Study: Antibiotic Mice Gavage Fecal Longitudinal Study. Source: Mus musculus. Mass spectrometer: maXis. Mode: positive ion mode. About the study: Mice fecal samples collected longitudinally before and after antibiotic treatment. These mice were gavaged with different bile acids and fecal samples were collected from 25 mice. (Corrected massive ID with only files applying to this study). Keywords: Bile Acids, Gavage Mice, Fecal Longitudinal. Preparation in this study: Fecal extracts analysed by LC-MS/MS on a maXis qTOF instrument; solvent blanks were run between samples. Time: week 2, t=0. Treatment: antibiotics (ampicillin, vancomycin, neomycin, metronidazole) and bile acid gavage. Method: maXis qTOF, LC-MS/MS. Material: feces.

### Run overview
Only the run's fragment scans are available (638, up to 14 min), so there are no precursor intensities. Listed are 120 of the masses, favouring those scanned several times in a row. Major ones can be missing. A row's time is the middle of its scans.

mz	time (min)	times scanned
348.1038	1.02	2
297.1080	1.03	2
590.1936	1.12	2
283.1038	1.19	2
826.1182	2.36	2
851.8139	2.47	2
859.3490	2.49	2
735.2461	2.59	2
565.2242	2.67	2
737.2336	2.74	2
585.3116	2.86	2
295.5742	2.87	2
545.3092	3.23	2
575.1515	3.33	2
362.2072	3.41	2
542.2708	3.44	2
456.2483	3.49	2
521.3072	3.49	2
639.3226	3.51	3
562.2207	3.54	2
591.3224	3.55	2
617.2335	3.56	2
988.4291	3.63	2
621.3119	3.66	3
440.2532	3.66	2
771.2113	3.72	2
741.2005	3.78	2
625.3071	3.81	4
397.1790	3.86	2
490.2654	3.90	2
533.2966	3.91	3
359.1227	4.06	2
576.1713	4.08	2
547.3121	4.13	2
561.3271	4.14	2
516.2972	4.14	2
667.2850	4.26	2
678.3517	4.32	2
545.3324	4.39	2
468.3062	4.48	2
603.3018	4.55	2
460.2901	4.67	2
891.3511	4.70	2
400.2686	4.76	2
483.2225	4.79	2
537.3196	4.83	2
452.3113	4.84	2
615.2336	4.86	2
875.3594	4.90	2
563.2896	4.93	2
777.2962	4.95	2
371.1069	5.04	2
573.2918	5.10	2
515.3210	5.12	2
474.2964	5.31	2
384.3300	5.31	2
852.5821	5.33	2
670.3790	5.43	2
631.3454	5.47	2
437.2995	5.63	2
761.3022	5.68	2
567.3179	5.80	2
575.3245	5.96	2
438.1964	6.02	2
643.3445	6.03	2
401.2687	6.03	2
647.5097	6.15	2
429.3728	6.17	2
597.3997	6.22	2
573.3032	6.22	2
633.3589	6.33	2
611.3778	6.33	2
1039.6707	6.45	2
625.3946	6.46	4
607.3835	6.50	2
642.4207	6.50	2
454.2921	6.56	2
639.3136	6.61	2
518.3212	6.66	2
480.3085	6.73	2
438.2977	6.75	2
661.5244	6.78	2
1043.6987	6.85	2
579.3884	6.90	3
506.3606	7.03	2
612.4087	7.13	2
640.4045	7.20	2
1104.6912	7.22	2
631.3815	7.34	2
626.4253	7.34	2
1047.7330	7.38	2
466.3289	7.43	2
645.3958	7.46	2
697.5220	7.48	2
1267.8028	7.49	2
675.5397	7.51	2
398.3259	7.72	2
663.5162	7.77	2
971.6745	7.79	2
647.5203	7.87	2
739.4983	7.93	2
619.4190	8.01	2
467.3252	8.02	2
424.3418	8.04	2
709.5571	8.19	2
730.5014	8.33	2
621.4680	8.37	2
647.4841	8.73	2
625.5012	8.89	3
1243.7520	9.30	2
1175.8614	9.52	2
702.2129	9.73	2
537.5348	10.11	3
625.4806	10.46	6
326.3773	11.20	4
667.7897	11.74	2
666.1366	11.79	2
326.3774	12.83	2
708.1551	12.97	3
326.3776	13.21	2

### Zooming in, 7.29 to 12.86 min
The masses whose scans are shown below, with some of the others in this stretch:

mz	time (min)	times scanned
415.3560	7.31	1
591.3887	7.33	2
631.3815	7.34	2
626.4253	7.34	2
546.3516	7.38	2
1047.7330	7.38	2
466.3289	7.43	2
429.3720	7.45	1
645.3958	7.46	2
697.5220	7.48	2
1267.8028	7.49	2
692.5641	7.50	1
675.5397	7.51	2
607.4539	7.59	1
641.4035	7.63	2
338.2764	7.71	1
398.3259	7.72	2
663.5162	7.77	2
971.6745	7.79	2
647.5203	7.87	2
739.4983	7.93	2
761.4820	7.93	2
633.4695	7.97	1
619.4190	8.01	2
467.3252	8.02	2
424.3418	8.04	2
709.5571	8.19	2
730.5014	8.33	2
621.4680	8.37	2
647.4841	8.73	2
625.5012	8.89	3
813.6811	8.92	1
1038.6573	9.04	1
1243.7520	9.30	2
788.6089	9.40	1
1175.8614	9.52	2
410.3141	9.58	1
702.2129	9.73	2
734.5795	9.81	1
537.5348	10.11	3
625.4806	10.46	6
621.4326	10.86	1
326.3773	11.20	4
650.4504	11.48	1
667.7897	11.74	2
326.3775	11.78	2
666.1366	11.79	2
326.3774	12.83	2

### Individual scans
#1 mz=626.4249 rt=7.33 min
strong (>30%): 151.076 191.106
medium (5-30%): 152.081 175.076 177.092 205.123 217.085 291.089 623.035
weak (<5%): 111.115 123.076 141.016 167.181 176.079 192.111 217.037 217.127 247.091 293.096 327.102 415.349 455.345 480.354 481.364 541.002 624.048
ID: C34H60NO9+; most likely C34H56O9 as [M+NH4]+. No structure assigned. Class: Prenol lipids.
Peaks: 151.076 C9H11O2+; 175.076 C11H11O2+; 191.106 C12H15O2+; 205.123 C13H17O2+; 217.085 C13H13O3+; 480.354 C24H50NO8+

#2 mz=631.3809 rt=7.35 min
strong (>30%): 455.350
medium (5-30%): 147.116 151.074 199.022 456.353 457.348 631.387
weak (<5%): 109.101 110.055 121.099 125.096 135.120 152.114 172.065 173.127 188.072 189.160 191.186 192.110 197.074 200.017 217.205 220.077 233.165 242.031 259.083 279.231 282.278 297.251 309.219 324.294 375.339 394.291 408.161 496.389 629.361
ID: Appears at about the same time as scan 1, and together they fit one molecule, C34H56O9, as [M+NH4]+ there and [M+Na]+ here. The ion is then C34H56NaO9+.
Peaks: 147.116 C11H15+; 151.074 C7H12NaO2+; 199.022 C6H8NaO6+; 455.350 C28H48NaO3+; 631.387 C34H56NaO9+ precursor

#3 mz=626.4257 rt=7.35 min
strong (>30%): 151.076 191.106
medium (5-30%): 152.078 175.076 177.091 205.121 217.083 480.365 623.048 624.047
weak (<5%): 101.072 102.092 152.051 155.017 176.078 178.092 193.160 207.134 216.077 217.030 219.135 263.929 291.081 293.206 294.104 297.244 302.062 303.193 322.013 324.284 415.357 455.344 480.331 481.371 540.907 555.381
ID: Best ion formula, uncertain: C34H60NO9+. A better scan would help confirm this.
Peaks: 151.076 C9H11O2+; 175.076 C11H11O2+; 177.091 C11H13O2+; 191.106 C12H15O2+

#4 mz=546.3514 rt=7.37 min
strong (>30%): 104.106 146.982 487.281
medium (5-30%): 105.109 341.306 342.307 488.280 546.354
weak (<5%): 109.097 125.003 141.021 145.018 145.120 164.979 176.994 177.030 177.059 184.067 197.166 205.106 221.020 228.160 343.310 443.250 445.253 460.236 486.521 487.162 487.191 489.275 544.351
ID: Tentatively the lipid LPC 18:0 (C26H54NO7P, [M+Na]+). A better scan would help confirm this.
Peaks: 146.982 C2H5NaO4P+; 341.306 C21H41O3+; 487.281 C23H45NaO7P+ (loss of C3H9N)

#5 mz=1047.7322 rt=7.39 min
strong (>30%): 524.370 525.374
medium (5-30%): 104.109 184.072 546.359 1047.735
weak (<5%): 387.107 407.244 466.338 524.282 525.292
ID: Appears at about the same time as scan 4, and the two masses fit one molecule, C26H54NO7P, as [M+Na]+ there and [2M+H]+ here. That would make the ion C52H109N2O14P2+.

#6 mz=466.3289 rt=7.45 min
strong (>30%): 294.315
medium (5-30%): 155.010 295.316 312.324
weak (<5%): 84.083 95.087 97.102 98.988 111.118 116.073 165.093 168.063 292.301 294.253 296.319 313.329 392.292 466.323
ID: Tentatively the lipid LPE O-18:1 (C23H48NO6P, [M+H]+). A better scan would help confirm this.
Peaks: 155.010 C3H8O5P+; 294.315 C20H40N+

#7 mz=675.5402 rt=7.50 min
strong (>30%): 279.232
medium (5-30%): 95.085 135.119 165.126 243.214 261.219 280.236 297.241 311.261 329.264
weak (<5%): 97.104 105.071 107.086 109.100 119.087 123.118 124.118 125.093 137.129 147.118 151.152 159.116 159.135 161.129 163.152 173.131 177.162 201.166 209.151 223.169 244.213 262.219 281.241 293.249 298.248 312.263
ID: Tentatively the lipid PE-Cer 35:1;O2 (C37H75N2O6P, [M+H]+). A better scan would help confirm this.
Peaks: 95.085 C7H11+; 109.100 C8H13+; 223.169 C14H23O2+; 279.232 C18H31O2+

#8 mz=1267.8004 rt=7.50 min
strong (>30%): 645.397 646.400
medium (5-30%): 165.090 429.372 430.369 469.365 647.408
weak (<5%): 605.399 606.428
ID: Best ion formula, uncertain: C70H116NaO18+. Much of the strong signal is not assigned to this ion.

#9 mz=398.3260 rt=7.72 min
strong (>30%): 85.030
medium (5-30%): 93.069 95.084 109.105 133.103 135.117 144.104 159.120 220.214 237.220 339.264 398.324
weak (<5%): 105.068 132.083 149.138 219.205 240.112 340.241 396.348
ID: Composition C23H44NO4+; not identified further. A better scan would help confirm this.

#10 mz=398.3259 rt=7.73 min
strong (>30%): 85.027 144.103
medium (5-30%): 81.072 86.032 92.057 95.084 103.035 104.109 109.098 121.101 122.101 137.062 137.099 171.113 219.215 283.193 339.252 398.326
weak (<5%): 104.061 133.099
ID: acylcarnitine; CAR 16:1; C23H43NO4; [M+H]+. Double-bond position and branching are not determined.
Peaks: 121.101 C9H13+; 144.103 C7H14NO2+; 339.252 C20H35O4+ (loss of C3H9N); 398.326 C23H44NO4+ precursor

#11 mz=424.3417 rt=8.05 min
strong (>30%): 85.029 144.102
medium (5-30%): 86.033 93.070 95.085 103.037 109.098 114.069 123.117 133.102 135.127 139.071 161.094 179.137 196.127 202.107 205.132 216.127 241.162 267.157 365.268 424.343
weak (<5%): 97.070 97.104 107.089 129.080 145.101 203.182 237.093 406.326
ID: Fragments are those of a acylcarnitine. Mass fits CAR 18:2, C25H45NO4, as [M+H]+.
Peaks: 85.029 C4H5O2+; 93.070 C7H9+; 95.085 C7H11+; 123.117 C9H15+; 133.102 C10H13+; 144.102 C7H14NO2+; 145.101 C11H13+; 202.107 C9H16NO4+; 365.268 C22H37O4+ (loss of C3H9N); 424.343 C25H46NO4+ precursor

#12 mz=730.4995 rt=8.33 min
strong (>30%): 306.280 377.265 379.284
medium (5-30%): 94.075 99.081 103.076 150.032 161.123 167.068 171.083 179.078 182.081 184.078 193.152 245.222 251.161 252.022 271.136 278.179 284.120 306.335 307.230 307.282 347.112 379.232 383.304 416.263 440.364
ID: Low-mass fragments fit 103.076 C5H11O2+, 99.081 C6H11O+. No confident formula. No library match.

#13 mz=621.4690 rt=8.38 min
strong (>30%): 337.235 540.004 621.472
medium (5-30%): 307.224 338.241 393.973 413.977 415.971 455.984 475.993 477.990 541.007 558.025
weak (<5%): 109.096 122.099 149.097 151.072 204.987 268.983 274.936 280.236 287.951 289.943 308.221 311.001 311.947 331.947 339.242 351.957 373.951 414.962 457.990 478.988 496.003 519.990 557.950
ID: Best ion formula, uncertain: C35H66NaO7+. A better scan would help confirm this.

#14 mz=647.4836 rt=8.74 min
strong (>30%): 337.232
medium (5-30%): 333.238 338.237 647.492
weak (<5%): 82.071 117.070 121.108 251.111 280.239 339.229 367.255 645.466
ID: Best ion formula, uncertain: C37H68NaO7+. Another ion of the same compound would help confirm this.

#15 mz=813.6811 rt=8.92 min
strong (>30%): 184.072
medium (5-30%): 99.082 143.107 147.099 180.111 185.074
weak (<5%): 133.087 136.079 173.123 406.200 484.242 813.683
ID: Lipid: SM 42:2;O2 (C47H93N2O6P, [M+H]+). Sum composition; the individual chains are not resolved.
Peaks: 143.107 C8H15O2+; 813.683 C47H94N2O6P+ precursor

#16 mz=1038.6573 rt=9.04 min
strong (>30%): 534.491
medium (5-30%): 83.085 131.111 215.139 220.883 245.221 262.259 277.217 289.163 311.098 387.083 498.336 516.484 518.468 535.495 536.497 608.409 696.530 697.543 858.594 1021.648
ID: Best ion formula, uncertain: C52H96NO19+. A better scan would help confirm this. Much of the strong signal is not assigned to this ion.

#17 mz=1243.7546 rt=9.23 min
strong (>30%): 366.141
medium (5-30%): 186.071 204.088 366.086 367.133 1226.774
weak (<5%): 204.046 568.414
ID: Best ion formula, uncertain: C60H111N2O24+. A better scan would help confirm this.
Chance of each structure for C60H110N2O24 [M+H]+: GA1 t18:0/16:1, CCCCCCCCCC=CCCCCC(=O)NC(COC1OC(CO)C(OC2OC(CO)C(OC3OC(CO)C(O)C(OC4OC(CO)C(O)C(O)C4O)C3NC(C)=O)C(O)C2O)C(O)C1O)C(O)C(O)CCCCCCCCCCCCCC (0.11); Gb4Cer t18:0/16:1, CCCCCCC=CCCCCCCCC(=O)NC(COC1OC(CO)C(OC2OC(CO)C(OC3OC(CO)C(O)C(OC4OC(CO)C(O)C(O)C4NC(C)=O)C3O)C(O)C2O)C(O)C1O)C(O)C(O)CCCCCCCCCCCCCC (0.07); iGb4Cer t18:0/16:1, CCCCCCC=CCCCCCCCC(=O)NC(COC1OC(CO)C(OC2OC(CO)C(O)C(OC3OC(CO)C(O)C(OC4OC(CO)C(O)C(O)C4NC(C)=O)C3O)C2O)C(O)C1O)C(O)C(O)CCCCCCCCCCCCCC (0.03); not listed (0.79)
Peaks: 366.086 C19H14N2O6+•; 366.141 C14H24NO10+

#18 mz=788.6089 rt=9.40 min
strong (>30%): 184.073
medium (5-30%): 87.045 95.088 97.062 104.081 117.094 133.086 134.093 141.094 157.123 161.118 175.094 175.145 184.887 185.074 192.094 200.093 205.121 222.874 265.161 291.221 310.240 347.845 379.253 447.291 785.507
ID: Low-mass fragments fit 161.118 C8H17O3+, 157.123 C9H17O2+, 133.086 C6H13O3+. No confident formula. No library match.

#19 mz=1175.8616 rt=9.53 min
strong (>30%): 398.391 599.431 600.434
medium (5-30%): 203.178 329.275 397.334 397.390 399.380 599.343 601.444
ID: Best ion formula, uncertain: C70H120NaO12+. Much of the strong signal is not assigned to this ion.

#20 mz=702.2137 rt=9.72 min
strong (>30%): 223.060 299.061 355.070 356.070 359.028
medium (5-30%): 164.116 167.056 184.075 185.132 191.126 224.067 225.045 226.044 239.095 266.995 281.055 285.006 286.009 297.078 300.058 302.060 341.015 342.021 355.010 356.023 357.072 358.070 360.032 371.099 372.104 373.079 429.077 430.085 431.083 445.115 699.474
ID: Reads as siloxane background ion.

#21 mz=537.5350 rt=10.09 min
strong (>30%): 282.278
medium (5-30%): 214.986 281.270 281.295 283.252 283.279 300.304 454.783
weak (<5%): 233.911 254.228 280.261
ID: C34H69N2O2+; most likely C34H68N2O2 as [M+H]+. No structure assigned. A better scan would help confirm this.
Chance of each structure for C34H68N2O2 [M+H]+: N-[2-(hexadecanoylamino)ethyl]hexadecanamide, CCCCCCCCCCCCCCCC(=O)NCCNC(=O)CCCCCCCCCCCCCCC (0.45); not listed (0.55)
Peaks: 281.295 C18H37N2+; 282.278 C18H36NO+

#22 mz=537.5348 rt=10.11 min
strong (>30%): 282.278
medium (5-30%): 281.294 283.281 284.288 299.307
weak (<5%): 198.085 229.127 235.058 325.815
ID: Composition C34H69N2O2+; not identified further. A better scan would help confirm this.

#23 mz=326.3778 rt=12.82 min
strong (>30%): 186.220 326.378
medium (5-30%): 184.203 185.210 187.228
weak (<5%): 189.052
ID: Composition C22H48N+; not identified further. A better scan would help confirm this.

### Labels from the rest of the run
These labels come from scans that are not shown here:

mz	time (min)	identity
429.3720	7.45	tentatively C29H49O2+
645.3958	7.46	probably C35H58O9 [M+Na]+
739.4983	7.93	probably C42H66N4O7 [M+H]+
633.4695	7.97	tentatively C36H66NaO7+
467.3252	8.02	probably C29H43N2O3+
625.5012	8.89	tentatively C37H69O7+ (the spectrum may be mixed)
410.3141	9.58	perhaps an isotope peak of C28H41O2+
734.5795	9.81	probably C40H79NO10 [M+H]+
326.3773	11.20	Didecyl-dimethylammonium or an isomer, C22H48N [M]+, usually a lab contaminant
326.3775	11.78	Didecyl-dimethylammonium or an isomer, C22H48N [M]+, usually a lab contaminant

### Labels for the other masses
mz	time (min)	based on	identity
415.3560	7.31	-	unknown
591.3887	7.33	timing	probably [M+H-H2O]+ of the molecule that gives 626.4253 (C34H56O9)
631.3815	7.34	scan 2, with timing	probably [M+Na]+ of the molecule that gives 626.4253 (C34H56O9)
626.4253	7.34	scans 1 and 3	probably C34H56O9 [M+NH4]+
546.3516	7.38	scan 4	tentatively LPC 18:0, C26H54NO7P [M+Na]+
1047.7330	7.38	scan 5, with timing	probably [2M+H]+ of the molecule that gives 546.3516 (tentatively LPC 18:0)
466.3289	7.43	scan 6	tentatively LPE O-18:1, C23H48NO6P [M+H]+
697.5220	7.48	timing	probably [M+Na]+ of the molecule that gives 675.5397 (tentatively PE-Cer 35:1;O2)
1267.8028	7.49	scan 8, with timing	probably [2M+Na]+ of the molecule that gives 645.3958 (C35H58O9)
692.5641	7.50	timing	probably [M+NH4]+ of the molecule that gives 675.5397 (tentatively PE-Cer 35:1;O2)
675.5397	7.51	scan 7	tentatively PE-Cer 35:1;O2, C37H75N2O6P [M+H]+
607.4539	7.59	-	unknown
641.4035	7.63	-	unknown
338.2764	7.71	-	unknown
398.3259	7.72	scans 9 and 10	CAR 16:1, C23H43NO4 [M+H]+
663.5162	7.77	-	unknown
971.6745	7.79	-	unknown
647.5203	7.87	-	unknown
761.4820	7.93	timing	probably [M+Na]+ of the molecule that gives 739.4983 (C42H66N4O7)
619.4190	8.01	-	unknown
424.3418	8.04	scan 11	CAR 18:2, C25H45NO4 [M+H]+
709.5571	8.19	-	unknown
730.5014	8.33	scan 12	unknown
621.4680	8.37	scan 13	tentatively C35H66NaO7+
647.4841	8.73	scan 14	tentatively C37H68NaO7+
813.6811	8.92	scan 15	SM 42:2;O2, C47H93N2O6P [M+H]+
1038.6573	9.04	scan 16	tentatively C52H96NO19+ (the spectrum may be mixed)
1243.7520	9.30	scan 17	tentatively C60H111N2O24+
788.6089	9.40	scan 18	unknown
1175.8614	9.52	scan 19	tentatively C70H120NaO12+ (the spectrum may be mixed)
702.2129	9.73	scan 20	probably a siloxane background ion
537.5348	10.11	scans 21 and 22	probably C34H68N2O2 [M+H]+
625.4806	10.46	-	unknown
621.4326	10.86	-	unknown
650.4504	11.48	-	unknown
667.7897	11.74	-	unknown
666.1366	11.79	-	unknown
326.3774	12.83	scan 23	probably C22H48N+

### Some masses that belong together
- At 7.34 min, 3 masses probably come from one molecule, C34H56O9: 626.4253 [M+NH4]+, 631.3815 [M+Na]+ and 591.3887 [M+H-H2O]+.
- At 7.38 min, 2 masses probably come from one molecule, tentatively LPC 18:0 (C26H54NO7P): 546.3516 [M+Na]+ and 1047.7330 [2M+H]+.
- At 7.46 min, 2 masses probably come from one molecule, C35H58O9: 645.3958 [M+Na]+ and 1267.8028 [2M+Na]+.
- At 7.51 min, 3 masses probably come from one molecule, tentatively PE-Cer 35:1;O2 (C37H75N2O6P): 675.5397 [M+H]+, 697.5220 [M+Na]+ and 692.5641 [M+NH4]+.
- At 7.93 min, 2 masses probably come from one molecule, C42H66N4O7: 739.4983 [M+H]+ and 761.4820 [M+Na]+.